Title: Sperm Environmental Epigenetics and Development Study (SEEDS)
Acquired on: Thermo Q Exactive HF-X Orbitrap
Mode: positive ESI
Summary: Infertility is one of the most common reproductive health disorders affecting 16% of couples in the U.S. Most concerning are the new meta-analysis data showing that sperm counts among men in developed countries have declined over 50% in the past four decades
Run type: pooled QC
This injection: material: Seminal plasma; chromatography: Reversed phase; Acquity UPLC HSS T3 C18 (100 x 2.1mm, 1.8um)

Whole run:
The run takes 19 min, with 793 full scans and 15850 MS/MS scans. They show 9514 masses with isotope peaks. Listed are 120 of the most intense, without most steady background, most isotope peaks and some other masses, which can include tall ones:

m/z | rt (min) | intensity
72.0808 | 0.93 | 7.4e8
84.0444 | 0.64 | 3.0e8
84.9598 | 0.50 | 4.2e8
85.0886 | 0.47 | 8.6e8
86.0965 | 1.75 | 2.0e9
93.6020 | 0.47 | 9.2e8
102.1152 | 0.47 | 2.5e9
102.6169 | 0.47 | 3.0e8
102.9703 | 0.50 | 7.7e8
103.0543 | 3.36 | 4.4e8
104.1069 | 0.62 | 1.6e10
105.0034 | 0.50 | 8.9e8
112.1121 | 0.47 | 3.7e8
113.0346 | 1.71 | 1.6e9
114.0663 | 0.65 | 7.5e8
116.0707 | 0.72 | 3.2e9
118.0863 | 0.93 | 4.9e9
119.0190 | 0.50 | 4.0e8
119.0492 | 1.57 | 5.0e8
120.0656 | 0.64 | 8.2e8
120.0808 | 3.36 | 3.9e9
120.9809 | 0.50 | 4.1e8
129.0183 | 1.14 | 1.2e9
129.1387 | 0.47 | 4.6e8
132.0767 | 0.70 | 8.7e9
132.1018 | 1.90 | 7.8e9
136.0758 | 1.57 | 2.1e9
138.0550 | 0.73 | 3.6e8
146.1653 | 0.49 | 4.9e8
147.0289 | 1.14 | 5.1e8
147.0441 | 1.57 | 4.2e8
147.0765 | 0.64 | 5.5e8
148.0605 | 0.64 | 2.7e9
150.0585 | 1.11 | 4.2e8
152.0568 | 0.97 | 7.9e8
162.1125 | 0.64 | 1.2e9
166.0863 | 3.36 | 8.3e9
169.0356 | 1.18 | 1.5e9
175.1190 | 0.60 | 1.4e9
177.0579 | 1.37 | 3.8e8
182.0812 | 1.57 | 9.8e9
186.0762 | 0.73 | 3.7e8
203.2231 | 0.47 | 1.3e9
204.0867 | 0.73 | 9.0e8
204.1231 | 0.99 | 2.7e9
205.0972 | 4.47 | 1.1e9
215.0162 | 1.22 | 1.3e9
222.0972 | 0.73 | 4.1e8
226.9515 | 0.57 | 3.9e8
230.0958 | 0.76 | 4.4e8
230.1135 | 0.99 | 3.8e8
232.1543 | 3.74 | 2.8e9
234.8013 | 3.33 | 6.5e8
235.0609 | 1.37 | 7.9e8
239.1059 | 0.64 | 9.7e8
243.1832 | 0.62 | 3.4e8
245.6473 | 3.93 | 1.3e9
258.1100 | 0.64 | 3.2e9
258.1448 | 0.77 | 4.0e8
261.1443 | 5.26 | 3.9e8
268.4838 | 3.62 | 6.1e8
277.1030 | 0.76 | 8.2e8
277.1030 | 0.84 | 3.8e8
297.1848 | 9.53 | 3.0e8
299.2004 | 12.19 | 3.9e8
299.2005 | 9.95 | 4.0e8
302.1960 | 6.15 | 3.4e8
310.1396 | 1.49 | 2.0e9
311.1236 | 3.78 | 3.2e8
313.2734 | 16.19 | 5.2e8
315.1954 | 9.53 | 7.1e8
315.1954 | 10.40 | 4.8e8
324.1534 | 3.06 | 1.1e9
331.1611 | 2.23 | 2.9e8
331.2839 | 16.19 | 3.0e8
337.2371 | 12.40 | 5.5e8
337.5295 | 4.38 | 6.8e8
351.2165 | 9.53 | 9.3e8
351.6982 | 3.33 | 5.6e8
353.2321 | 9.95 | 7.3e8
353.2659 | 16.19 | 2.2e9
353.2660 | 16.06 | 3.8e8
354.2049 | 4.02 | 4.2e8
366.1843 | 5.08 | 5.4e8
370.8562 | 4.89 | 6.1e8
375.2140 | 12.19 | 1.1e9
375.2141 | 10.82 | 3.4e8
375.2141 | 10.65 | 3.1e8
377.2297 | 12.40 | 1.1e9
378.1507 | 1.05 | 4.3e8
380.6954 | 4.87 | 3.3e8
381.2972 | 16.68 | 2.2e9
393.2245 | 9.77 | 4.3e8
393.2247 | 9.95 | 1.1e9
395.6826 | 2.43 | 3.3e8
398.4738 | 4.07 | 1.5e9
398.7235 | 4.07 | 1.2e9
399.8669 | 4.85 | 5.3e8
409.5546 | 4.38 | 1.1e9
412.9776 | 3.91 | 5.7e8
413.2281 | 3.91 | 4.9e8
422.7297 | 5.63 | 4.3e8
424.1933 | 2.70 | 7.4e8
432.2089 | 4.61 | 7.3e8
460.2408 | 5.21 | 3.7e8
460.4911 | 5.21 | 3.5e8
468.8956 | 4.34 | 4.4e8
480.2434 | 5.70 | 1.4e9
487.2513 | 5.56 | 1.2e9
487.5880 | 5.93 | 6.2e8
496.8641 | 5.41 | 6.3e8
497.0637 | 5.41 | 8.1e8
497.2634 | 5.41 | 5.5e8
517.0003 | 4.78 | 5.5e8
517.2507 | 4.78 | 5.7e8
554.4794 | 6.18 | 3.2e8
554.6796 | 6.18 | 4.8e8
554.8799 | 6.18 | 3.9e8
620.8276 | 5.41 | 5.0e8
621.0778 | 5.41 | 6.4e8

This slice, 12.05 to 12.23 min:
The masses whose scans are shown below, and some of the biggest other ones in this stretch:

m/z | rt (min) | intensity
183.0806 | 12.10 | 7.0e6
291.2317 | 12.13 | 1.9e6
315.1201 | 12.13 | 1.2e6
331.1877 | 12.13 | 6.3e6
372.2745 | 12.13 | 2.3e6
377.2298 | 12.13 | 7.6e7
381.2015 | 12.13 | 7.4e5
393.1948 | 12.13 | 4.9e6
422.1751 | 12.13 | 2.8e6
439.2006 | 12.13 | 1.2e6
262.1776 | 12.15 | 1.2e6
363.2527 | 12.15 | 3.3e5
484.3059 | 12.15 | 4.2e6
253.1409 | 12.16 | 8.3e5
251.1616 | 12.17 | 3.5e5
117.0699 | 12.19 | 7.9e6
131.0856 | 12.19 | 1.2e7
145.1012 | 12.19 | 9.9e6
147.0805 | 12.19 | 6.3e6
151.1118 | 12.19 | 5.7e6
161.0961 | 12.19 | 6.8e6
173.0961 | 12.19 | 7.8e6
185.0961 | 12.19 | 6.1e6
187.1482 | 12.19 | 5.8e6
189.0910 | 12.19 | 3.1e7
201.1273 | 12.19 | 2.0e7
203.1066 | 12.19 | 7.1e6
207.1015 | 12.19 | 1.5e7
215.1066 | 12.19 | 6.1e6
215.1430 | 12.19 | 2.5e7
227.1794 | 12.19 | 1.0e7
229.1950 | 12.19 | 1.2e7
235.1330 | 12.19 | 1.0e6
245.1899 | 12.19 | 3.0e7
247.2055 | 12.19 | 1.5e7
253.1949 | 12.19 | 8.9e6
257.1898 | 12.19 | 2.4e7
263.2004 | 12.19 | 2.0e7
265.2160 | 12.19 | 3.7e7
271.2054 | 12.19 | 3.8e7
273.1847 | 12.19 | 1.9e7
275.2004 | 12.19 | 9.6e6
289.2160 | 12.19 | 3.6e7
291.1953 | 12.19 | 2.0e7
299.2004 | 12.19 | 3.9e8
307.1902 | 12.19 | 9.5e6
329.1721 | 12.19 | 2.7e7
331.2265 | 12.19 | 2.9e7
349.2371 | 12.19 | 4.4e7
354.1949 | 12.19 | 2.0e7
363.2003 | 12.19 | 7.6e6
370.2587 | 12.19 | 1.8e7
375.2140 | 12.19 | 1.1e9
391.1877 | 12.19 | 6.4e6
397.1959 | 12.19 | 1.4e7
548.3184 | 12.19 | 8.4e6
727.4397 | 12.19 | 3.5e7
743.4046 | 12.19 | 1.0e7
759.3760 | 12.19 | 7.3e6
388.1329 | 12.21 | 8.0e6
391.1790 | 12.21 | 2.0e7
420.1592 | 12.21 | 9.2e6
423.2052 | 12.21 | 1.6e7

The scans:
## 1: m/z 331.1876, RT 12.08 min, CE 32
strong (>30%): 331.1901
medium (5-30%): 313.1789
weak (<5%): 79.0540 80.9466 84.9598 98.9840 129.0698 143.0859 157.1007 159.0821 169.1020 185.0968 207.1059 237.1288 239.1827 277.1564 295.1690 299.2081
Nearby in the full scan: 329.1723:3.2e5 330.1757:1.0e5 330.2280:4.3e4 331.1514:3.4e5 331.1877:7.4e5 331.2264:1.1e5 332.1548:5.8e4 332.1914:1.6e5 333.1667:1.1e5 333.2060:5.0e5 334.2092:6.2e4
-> Ion formula probably C18H28NaO4+.

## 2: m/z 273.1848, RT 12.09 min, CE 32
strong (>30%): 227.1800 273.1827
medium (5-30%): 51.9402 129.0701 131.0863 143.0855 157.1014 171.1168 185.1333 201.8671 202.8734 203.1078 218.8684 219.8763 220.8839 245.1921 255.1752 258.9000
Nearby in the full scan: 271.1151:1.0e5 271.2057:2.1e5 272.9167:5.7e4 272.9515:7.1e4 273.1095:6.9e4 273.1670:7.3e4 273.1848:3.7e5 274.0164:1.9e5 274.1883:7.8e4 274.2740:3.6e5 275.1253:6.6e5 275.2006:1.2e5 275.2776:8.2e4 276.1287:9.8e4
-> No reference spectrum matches. No formula scored well. Mass differences fit H2O to 255.1752, CH2O2 to 227.1800. Small ions: 171.1168 C13H15+, 157.1014 C12H13+, 143.0855 C11H11+, 129.0701 C10H9+.

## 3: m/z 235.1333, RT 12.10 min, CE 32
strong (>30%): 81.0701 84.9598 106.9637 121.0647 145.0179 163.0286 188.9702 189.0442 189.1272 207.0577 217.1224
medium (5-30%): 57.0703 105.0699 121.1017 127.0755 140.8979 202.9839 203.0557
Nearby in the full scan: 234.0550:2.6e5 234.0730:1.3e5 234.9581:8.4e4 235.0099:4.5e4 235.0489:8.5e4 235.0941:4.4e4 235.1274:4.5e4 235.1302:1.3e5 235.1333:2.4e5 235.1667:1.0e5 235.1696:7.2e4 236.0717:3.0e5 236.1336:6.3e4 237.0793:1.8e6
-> Ion formula C14H19O3+; adduct and structure open. This scan alone may not settle the call. The spectrum may be mixed.

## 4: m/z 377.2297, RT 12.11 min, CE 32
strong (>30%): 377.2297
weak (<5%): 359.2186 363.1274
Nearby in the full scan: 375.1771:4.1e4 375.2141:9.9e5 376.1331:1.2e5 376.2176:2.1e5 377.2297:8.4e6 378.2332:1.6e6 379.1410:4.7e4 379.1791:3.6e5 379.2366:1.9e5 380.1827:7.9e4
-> Ion formula C20H34NaO5+; adduct and structure open. This scan alone may not settle the call. Estimated probability 0.97.
Peaks: 359.2186 = C20H32NaO4+ | 377.2297 = C20H34NaO5+ (precursor)

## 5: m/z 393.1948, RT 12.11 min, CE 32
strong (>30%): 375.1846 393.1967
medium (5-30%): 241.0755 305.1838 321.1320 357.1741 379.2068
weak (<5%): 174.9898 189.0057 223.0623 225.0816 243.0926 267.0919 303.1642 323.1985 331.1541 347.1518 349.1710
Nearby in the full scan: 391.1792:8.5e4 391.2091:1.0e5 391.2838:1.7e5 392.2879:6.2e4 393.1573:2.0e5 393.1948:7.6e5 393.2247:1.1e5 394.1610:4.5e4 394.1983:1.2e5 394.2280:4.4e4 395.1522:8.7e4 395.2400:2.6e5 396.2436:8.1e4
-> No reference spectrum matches. No formula scored well. Mass differences fit H2O to 375.1846, 2 H2O to 357.1741.

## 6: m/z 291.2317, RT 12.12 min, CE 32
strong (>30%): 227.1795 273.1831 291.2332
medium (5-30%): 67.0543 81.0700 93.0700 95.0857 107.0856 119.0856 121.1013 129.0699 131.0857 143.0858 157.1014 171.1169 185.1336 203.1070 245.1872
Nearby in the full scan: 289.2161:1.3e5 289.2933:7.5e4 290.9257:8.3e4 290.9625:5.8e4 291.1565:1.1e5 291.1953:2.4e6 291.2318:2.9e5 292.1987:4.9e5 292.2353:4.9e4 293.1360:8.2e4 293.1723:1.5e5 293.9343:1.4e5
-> Ion formula C19H31O2+; adduct and structure open. Estimated probability 0.98. The spectrum may be mixed.
Peaks: 67.0543 = C5H7+ | 81.0700 = C6H9+ | 93.0700 = C7H9+ | 95.0857 = C7H11+ | 107.0856 = C8H11+ | 119.0856 = C9H11+ | 121.1013 = C9H13+ | 129.0699 = C10H9+ | 131.0857 = C10H11+ | 143.0858 = C11H11+ | 157.1014 = C12H13+ | 227.1795 = C17H23+ | 291.2332 = C19H31O2+ (precursor)

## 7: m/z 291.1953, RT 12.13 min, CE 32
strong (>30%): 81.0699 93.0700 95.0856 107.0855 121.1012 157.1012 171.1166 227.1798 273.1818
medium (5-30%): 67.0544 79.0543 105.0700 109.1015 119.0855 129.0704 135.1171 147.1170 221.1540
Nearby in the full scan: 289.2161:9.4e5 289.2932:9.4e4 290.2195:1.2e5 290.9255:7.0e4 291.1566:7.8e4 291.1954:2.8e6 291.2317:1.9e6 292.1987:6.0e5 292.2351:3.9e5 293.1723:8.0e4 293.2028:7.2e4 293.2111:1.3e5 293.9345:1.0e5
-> C18H27O3+; most likely C18H26O3 as [M+H]+. No structure assigned. Estimated probability 0.91.
Peaks: 67.0544 = C5H7+ | 79.0543 = C6H7+ | 81.0699 = C6H9+ | 93.0700 = C7H9+ | 95.0856 = C7H11+ | 105.0700 = C8H9+ | 107.0855 = C8H11+ | 109.1015 = C8H13+ | 119.0855 = C9H11+ | 121.1012 = C9H13+ | 129.0704 = C10H9+ | 135.1171 = C10H15+ | 147.1170 = C11H15+ | 157.1012 = C12H13+ | 171.1166 = C13H15+ | 221.1540 = C14H21O2+ | 227.1798 = C17H23+

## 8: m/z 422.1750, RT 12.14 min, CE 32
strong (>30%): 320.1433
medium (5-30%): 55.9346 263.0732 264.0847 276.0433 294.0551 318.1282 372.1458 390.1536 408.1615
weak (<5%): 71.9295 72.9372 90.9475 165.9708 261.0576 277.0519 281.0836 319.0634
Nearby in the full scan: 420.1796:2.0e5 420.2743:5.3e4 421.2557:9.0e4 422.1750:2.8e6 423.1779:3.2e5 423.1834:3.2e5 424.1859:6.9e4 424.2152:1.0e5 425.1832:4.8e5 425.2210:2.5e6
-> Reads as iron adduct ion (FeC16H35N4O3Cl+). Estimated probability 0.69.

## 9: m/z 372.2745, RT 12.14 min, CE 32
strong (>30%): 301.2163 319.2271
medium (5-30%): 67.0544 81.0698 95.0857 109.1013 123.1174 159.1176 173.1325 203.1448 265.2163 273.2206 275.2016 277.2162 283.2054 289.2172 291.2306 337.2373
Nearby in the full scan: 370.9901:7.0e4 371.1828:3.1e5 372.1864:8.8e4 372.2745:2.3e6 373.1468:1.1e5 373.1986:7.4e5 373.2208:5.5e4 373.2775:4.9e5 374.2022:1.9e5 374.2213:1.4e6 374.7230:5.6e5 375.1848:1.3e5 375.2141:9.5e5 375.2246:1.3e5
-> C20H38NO5+; most likely C20H34O5 as [M+NH4]+. No structure assigned. Estimated probability 0.99. Likely class: Fatty Acyls.
Peaks: 67.0544 = C5H7+ | 81.0698 = C6H9+ | 95.0857 = C7H11+ | 109.1013 = C8H13+ | 123.1174 = C9H15+ | 159.1176 = C12H15+ | 173.1325 = C13H17+ | 265.2163 = C17H29O2+ | 273.2206 = C19H29O+ | 275.2016 = C18H27O2+ | 277.2162 = C18H29O2+ | 283.2054 = C20H27O+ | 289.2172 = C19H29O2+ | 301.2163 = C20H29O2+ | 319.2271 = C20H31O3+ | 337.2373 = C20H33O4+

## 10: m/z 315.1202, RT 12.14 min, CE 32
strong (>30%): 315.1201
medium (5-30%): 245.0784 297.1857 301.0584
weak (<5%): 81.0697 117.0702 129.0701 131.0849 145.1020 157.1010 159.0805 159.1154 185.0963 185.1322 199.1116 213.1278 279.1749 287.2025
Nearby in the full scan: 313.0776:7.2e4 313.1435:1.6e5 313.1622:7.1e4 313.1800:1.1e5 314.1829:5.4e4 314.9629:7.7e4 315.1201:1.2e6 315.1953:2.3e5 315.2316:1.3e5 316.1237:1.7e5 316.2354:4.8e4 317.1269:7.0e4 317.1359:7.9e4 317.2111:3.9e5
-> C16H20NaO5+; most likely C16H20O5 as [M+Na]+. No structure assigned. This scan alone may not settle the call. Estimated probability 0.78.
Peaks: 81.0697 = C6H9+ | 117.0702 = C9H9+ | 129.0701 = C10H9+ | 131.0849 = C10H11+ | 145.1020 = C11H13+ | 157.1010 = C12H13+ | 159.0805 = C11H11O+ | 185.0963 = C13H13O+ | 185.1322 = C14H17+ | 199.1116 = C14H15O+ | 213.1278 = C15H17O+ | 245.0784 = C12H14NaO4+ | 315.1201 = C16H20NaO5+ (precursor)

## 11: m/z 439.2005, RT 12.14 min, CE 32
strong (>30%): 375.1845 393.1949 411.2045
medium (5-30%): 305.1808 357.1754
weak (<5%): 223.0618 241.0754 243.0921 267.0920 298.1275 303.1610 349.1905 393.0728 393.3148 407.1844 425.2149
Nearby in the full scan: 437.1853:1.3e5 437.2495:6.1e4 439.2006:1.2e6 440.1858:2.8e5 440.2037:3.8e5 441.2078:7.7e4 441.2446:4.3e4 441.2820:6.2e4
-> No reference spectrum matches. No formula scored well. Mass differences fit CH2O2 to 393.1949, CH2O2 + H2O to 375.1845.

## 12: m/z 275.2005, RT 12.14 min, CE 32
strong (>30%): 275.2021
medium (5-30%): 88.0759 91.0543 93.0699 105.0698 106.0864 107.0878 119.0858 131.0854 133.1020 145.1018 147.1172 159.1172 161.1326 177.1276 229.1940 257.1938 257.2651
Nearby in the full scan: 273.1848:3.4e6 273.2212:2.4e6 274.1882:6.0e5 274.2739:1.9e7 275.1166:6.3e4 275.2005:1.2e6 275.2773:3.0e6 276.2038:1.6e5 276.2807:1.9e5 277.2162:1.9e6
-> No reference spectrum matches. No formula scored well. Small ions: 161.1326 C12H17+, 159.1172 C12H15+, 147.1172 C11H15+, 145.1018 C11H13+, 131.0854 C10H11+, 119.0858 C9H11+, 105.0698 C8H9+, 93.0699 C7H9+, 91.0543 C7H7+. The spectrum may be mixed.

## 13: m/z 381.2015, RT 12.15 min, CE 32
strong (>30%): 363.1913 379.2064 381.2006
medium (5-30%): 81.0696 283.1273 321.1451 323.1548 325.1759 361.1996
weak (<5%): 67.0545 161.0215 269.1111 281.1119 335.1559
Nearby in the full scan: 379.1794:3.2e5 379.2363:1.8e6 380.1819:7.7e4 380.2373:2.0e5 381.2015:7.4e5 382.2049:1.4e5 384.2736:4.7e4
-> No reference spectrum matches. No formula scored well. Mass differences fit H2O to 363.1913. Small ions: 81.0696 C6H9+.

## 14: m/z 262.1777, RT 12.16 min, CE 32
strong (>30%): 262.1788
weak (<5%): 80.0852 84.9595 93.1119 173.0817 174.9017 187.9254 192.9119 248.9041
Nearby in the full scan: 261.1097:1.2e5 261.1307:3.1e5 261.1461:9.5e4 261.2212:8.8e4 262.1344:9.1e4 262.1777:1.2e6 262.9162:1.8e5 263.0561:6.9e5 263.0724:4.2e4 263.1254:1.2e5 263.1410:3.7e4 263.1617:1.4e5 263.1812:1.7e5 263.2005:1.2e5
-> Likely inorganic or metal-containing ion. This scan alone may not settle the call. Estimated probability 0.78.

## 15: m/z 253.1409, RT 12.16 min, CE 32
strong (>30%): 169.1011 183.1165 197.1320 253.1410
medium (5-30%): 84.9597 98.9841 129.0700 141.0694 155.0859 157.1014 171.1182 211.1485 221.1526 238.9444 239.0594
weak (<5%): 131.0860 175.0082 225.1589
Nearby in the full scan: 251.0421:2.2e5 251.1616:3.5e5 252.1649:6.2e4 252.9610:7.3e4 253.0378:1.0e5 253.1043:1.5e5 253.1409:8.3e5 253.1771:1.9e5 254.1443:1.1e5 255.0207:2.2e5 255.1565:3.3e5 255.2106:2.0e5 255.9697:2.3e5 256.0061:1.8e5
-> Ion formula probably C12H22NaO4+. The call may need more than this one scan.

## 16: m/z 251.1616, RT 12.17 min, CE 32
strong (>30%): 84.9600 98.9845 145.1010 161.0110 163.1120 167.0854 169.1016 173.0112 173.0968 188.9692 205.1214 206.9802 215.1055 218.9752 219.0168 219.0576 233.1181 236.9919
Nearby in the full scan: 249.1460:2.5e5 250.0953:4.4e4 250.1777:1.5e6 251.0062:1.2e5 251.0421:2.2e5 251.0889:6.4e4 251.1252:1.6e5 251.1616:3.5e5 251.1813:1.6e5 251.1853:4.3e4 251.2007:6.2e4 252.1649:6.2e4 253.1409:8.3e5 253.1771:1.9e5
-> Ion formula C13H24NaO3+; adduct and structure open. Another ion of the same compound would help confirm this. The spectrum may be mixed.

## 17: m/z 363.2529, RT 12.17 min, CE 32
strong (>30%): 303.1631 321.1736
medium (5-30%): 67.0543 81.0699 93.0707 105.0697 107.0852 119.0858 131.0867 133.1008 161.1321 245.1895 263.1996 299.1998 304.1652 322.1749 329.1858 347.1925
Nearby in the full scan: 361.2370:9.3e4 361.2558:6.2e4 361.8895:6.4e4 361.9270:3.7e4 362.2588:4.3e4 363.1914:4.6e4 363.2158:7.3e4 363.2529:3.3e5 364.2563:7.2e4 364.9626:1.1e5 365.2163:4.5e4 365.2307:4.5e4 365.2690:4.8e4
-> Ion formula C22H35O4+; adduct and structure open.

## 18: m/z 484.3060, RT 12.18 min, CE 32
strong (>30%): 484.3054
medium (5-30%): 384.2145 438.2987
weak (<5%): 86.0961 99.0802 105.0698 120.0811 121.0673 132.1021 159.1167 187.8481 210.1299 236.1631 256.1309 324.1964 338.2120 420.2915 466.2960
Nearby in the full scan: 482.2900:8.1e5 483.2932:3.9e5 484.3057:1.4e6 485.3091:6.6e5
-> C29H42NO5+; most likely C29H41NO5 as [M+H]+. No structure assigned. Estimated probability 0.87.
Peaks: 86.0961 = C5H12N+ | 99.0802 = C6H11O+ | 105.0698 = C8H9+ | 120.0811 = C8H10N+ | 132.1021 = C6H14NO2+ | 159.1167 = C12H15+ | 324.1964 = C21H26NO2+ | 338.2120 = C22H28NO2+ | 420.2915 = C28H38NO2+ | 466.2960 = C29H40NO4+ | 484.3054 = C29H42NO5+ (precursor)

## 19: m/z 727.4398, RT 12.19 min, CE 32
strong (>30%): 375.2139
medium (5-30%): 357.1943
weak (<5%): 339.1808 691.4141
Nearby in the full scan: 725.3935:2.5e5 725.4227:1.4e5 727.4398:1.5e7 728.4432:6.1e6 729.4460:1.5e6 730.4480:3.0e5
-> Ion formula probably C40H64NaO10+. This scan alone may not settle the call. Estimated probability 0.79.
Peaks: 375.2139 = C20H32NaO5+

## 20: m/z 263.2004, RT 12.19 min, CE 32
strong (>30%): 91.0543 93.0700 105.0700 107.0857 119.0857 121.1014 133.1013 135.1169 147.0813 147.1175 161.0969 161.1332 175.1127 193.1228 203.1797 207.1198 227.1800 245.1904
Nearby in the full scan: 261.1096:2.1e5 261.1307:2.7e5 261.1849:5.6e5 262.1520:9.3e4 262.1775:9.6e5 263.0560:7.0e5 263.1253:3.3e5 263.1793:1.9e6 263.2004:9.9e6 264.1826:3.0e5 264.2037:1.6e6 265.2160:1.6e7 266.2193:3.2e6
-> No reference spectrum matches. Candidate ion formulas, none certain: C17H27O2+ 0.95. Assuming C17H27O2+: fragment formulas: 245.1904 C17H25O+, 227.1800 C17H23+, 203.1797 C15H23+, 193.1228 C12H17O2+, 175.1127 C12H15O+, 161.1332 C12H17+, 161.0969 C11H13O+, 147.1175 C11H15+, 147.0813 C10H11O+, 135.1169 C10H15+, 133.1013 C10H13+, 121.1014 C9H13+, 119.0857 C9H11+, 107.0857 C8H11+, 105.0700 C8H9+, 93.0700 C7H9+, 91.0543 C7H7+. Mass differences fit H2O to 245.1904, 2 H2O to 227.1800, C2H4O2 to 203.1797.

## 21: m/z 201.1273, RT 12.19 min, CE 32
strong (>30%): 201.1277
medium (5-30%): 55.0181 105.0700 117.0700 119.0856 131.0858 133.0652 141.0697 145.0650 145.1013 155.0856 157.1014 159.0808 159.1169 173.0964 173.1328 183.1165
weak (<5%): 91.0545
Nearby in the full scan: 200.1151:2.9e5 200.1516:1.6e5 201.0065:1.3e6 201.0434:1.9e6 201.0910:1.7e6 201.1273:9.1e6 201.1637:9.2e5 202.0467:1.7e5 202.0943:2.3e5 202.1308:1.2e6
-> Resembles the [M+H-H2O]+ spectrum of 8a-methyl-3,5-dimethylidene-dodecahydronaphtho[2,3-b]furan-2-one (C=C1C(=O)OC2CC3(C)CCCC(=C)C3CC12, m/z 215.1430); the precursor differs by -CH2. (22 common, 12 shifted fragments) Ion formula C14H17O+. The scaffold is a hypothesis.
Peaks: 55.0181 = C3H3O+ | 91.0545 = C7H7+ | 105.0700 = C8H9+ | 117.0700 = C9H9+ | 119.0856 = C9H11+ | 131.0858 = C10H11+ | 133.0652 = C9H9O+ | 141.0697 = C11H9+ | 145.0650 = C10H9O+ | 145.1013 = C11H13+ | 155.0856 = C12H11+ | 157.1014 = C12H13+ | 159.0808 = C11H11O+ | 159.1169 = C12H15+ | 173.0964 = C12H13O+ | 173.1328 = C13H17+ | 183.1165 = C14H15+ | 201.1277 = C14H17O+ (precursor)

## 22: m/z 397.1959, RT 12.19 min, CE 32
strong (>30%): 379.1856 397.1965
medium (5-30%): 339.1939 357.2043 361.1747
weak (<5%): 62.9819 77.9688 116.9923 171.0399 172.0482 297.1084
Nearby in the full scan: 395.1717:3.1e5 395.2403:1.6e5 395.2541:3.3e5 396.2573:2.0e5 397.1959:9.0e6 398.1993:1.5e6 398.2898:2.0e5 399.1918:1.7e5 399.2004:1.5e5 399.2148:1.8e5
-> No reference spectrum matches. No formula scored well. Mass differences fit H2O to 379.1856, 2 H2O to 361.1747.

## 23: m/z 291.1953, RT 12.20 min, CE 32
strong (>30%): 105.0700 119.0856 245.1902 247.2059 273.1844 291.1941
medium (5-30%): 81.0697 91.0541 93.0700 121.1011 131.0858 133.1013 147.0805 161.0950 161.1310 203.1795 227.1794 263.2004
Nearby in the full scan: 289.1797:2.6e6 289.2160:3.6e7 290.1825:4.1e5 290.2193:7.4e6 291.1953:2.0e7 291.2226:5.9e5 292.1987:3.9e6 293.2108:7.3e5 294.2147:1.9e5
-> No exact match. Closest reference: Prostaglandin A1, CCCCCC(O)C=CC1C=CC(=O)C1CCCCCCC(=O)O ([M+H-H2O]+ 319.2268), shifted by -28.0313 (-C2H4). 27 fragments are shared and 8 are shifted. Ion formula C18H27O3+. The formula is firmer than the structure.
Peaks: 81.0697 = C6H9+ | 91.0541 = C7H7+ | 93.0700 = C7H9+ | 105.0700 = C8H9+ | 119.0856 = C9H11+ | 131.0858 = C10H11+ | 133.1013 = C10H13+ | 147.0805 = C10H11O+ | 227.1794 = C17H23+ | 245.1902 = C17H25O+ | 273.1844 = C18H25O2+ | 291.1941 = C18H27O3+ (precursor)

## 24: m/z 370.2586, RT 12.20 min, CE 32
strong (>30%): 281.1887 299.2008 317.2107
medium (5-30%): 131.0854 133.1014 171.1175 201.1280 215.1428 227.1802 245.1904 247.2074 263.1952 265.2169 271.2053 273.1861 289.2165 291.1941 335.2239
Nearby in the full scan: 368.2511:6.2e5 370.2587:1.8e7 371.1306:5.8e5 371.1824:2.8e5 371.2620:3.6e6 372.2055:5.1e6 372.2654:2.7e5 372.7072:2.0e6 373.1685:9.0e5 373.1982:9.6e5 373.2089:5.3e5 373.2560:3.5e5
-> [M+NH4]+ of C20H32O5; probably Prostaglandin E2, CCCCCC(O)C=CC1C(O)CC(=O)C1CC=CCCCC(=O)O or a near isomer. Estimated probability 0.83. Likely class: Fatty Acyls.
Peaks: 131.0854 = C10H11+ | 133.1014 = C10H13+ | 171.1175 = C13H15+ | 201.1280 = C14H17O+ | 227.1802 = C17H23+ | 245.1904 = C17H25O+ | 265.2169 = C17H29O2+ | 271.2053 = C19H27O+ | 273.1861 = C18H25O2+ | 289.2165 = C19H29O2+ | 299.2008 = C20H27O2+ | 317.2107 = C20H29O3+
Structure candidates for C20H32O5 [M+NH4]+, most likely first: Prostaglandin E2, CCCCCC(O)C=CC1C(O)CC(=O)C1CC=CCCCC(=O)O, p=0.48 | CCCCCC=CCC1C(=O)CC(O)C1C=CC(O)CCCC(=O)O, p=0.09 | none of these, p=0.43

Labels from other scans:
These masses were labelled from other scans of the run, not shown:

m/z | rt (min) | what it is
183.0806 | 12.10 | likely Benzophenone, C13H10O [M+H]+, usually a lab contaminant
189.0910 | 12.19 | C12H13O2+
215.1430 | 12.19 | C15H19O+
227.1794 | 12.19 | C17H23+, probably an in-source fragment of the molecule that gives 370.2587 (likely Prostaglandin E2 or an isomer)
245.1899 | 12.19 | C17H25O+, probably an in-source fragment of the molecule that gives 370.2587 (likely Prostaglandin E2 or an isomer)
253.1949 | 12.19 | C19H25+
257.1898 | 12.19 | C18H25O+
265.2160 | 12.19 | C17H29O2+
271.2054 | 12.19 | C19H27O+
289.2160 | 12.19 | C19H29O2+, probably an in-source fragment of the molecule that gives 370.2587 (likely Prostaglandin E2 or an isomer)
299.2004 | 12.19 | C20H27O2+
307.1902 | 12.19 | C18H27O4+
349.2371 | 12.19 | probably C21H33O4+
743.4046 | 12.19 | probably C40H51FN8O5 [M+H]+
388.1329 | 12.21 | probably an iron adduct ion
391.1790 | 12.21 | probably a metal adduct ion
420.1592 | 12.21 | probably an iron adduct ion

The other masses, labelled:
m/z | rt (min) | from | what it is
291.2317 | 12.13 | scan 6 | C19H31O2+ (the spectrum may be mixed)
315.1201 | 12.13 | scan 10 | probably C16H20O5 [M+Na]+
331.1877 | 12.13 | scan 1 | tentatively C18H28NaO4+
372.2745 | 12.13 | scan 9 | probably C20H34O5 [M+NH4]+
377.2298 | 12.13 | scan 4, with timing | probably [M+Na]+ of the molecule that gives 372.2745 (C20H34O5)
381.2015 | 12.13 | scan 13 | unknown
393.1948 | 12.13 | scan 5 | unknown
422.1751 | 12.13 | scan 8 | probably an iron adduct ion
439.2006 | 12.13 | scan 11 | unknown
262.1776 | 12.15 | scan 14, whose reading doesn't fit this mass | unknown
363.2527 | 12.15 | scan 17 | probably C22H35O4+
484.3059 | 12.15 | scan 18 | probably C29H41NO5 [M+H]+
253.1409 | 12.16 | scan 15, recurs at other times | tentatively C12H22NaO4+ (perhaps background, or a peak's tail)
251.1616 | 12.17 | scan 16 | probably C13H24NaO3+ (the spectrum may be mixed)
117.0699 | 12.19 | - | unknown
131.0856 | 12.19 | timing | probably an in-source fragment of the molecule that gives 370.2587 (likely Prostaglandin E2 or an isomer)
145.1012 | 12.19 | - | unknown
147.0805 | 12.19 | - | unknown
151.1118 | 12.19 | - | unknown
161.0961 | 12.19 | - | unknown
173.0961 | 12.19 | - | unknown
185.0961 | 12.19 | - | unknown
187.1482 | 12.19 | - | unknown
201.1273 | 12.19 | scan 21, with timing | C14H17O+, probably an in-source fragment of the molecule that gives 370.2587 (likely Prostaglandin E2 or an isomer)
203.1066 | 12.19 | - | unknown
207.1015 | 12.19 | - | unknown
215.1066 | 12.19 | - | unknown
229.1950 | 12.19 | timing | probably [M+H-2H2O]+ of the molecule that gives 265.2160 (C17H28O2)
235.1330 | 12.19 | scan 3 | probably C14H19O3+ (the spectrum may be mixed)
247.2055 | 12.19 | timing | probably [M+H-H2O]+ of the molecule that gives 265.2160 (C17H28O2)
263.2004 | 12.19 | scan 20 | unknown
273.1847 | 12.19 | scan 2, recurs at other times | unknown (perhaps background, or a peak's tail)
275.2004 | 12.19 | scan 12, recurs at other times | unknown (perhaps background, or a peak's tail)
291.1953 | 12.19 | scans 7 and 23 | probably C18H26O3 [M+H]+
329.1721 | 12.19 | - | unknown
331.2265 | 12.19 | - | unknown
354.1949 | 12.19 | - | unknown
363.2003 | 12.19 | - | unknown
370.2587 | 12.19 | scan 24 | likely Prostaglandin E2 or an isomer, C20H32O5 [M+NH4]+
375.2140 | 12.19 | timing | probably [M+Na]+ of the molecule that gives 370.2587 (likely Prostaglandin E2 or an isomer)
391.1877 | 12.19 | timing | probably [M+K]+ of the molecule that gives 370.2587 (likely Prostaglandin E2 or an isomer)
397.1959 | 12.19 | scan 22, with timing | probably [M+2Na-H]+ of the molecule that gives 370.2587 (likely Prostaglandin E2 or an isomer)
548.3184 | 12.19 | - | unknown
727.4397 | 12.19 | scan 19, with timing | probably [2M+Na]+ of the molecule that gives 370.2587 (likely Prostaglandin E2 or an isomer)
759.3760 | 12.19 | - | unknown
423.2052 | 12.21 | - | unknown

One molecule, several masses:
- At 12.13 min, 2 masses probably come from one molecule, C20H34O5: 372.2745 [M+NH4]+ and 377.2298 [M+Na]+.
- At 12.19 min, 10 masses probably come from one molecule, likely Prostaglandin E2 or an isomer (C20H32O5): 370.2587 [M+NH4]+, 375.2140 [M+Na]+, 391.1877 [M+K]+, 397.1959 [M+2Na-H]+, 727.4397 [2M+Na]+, 131.0856 fragment, 201.1273 fragment, 227.1794 fragment, 245.1899 fragment and 289.2160 fragment.
- At 12.19 min, 3 masses probably come from one molecule, C17H28O2: 265.2160 [M+H]+, 247.2055 [M+H-H2O]+ and 229.1950 [M+H-2H2O]+.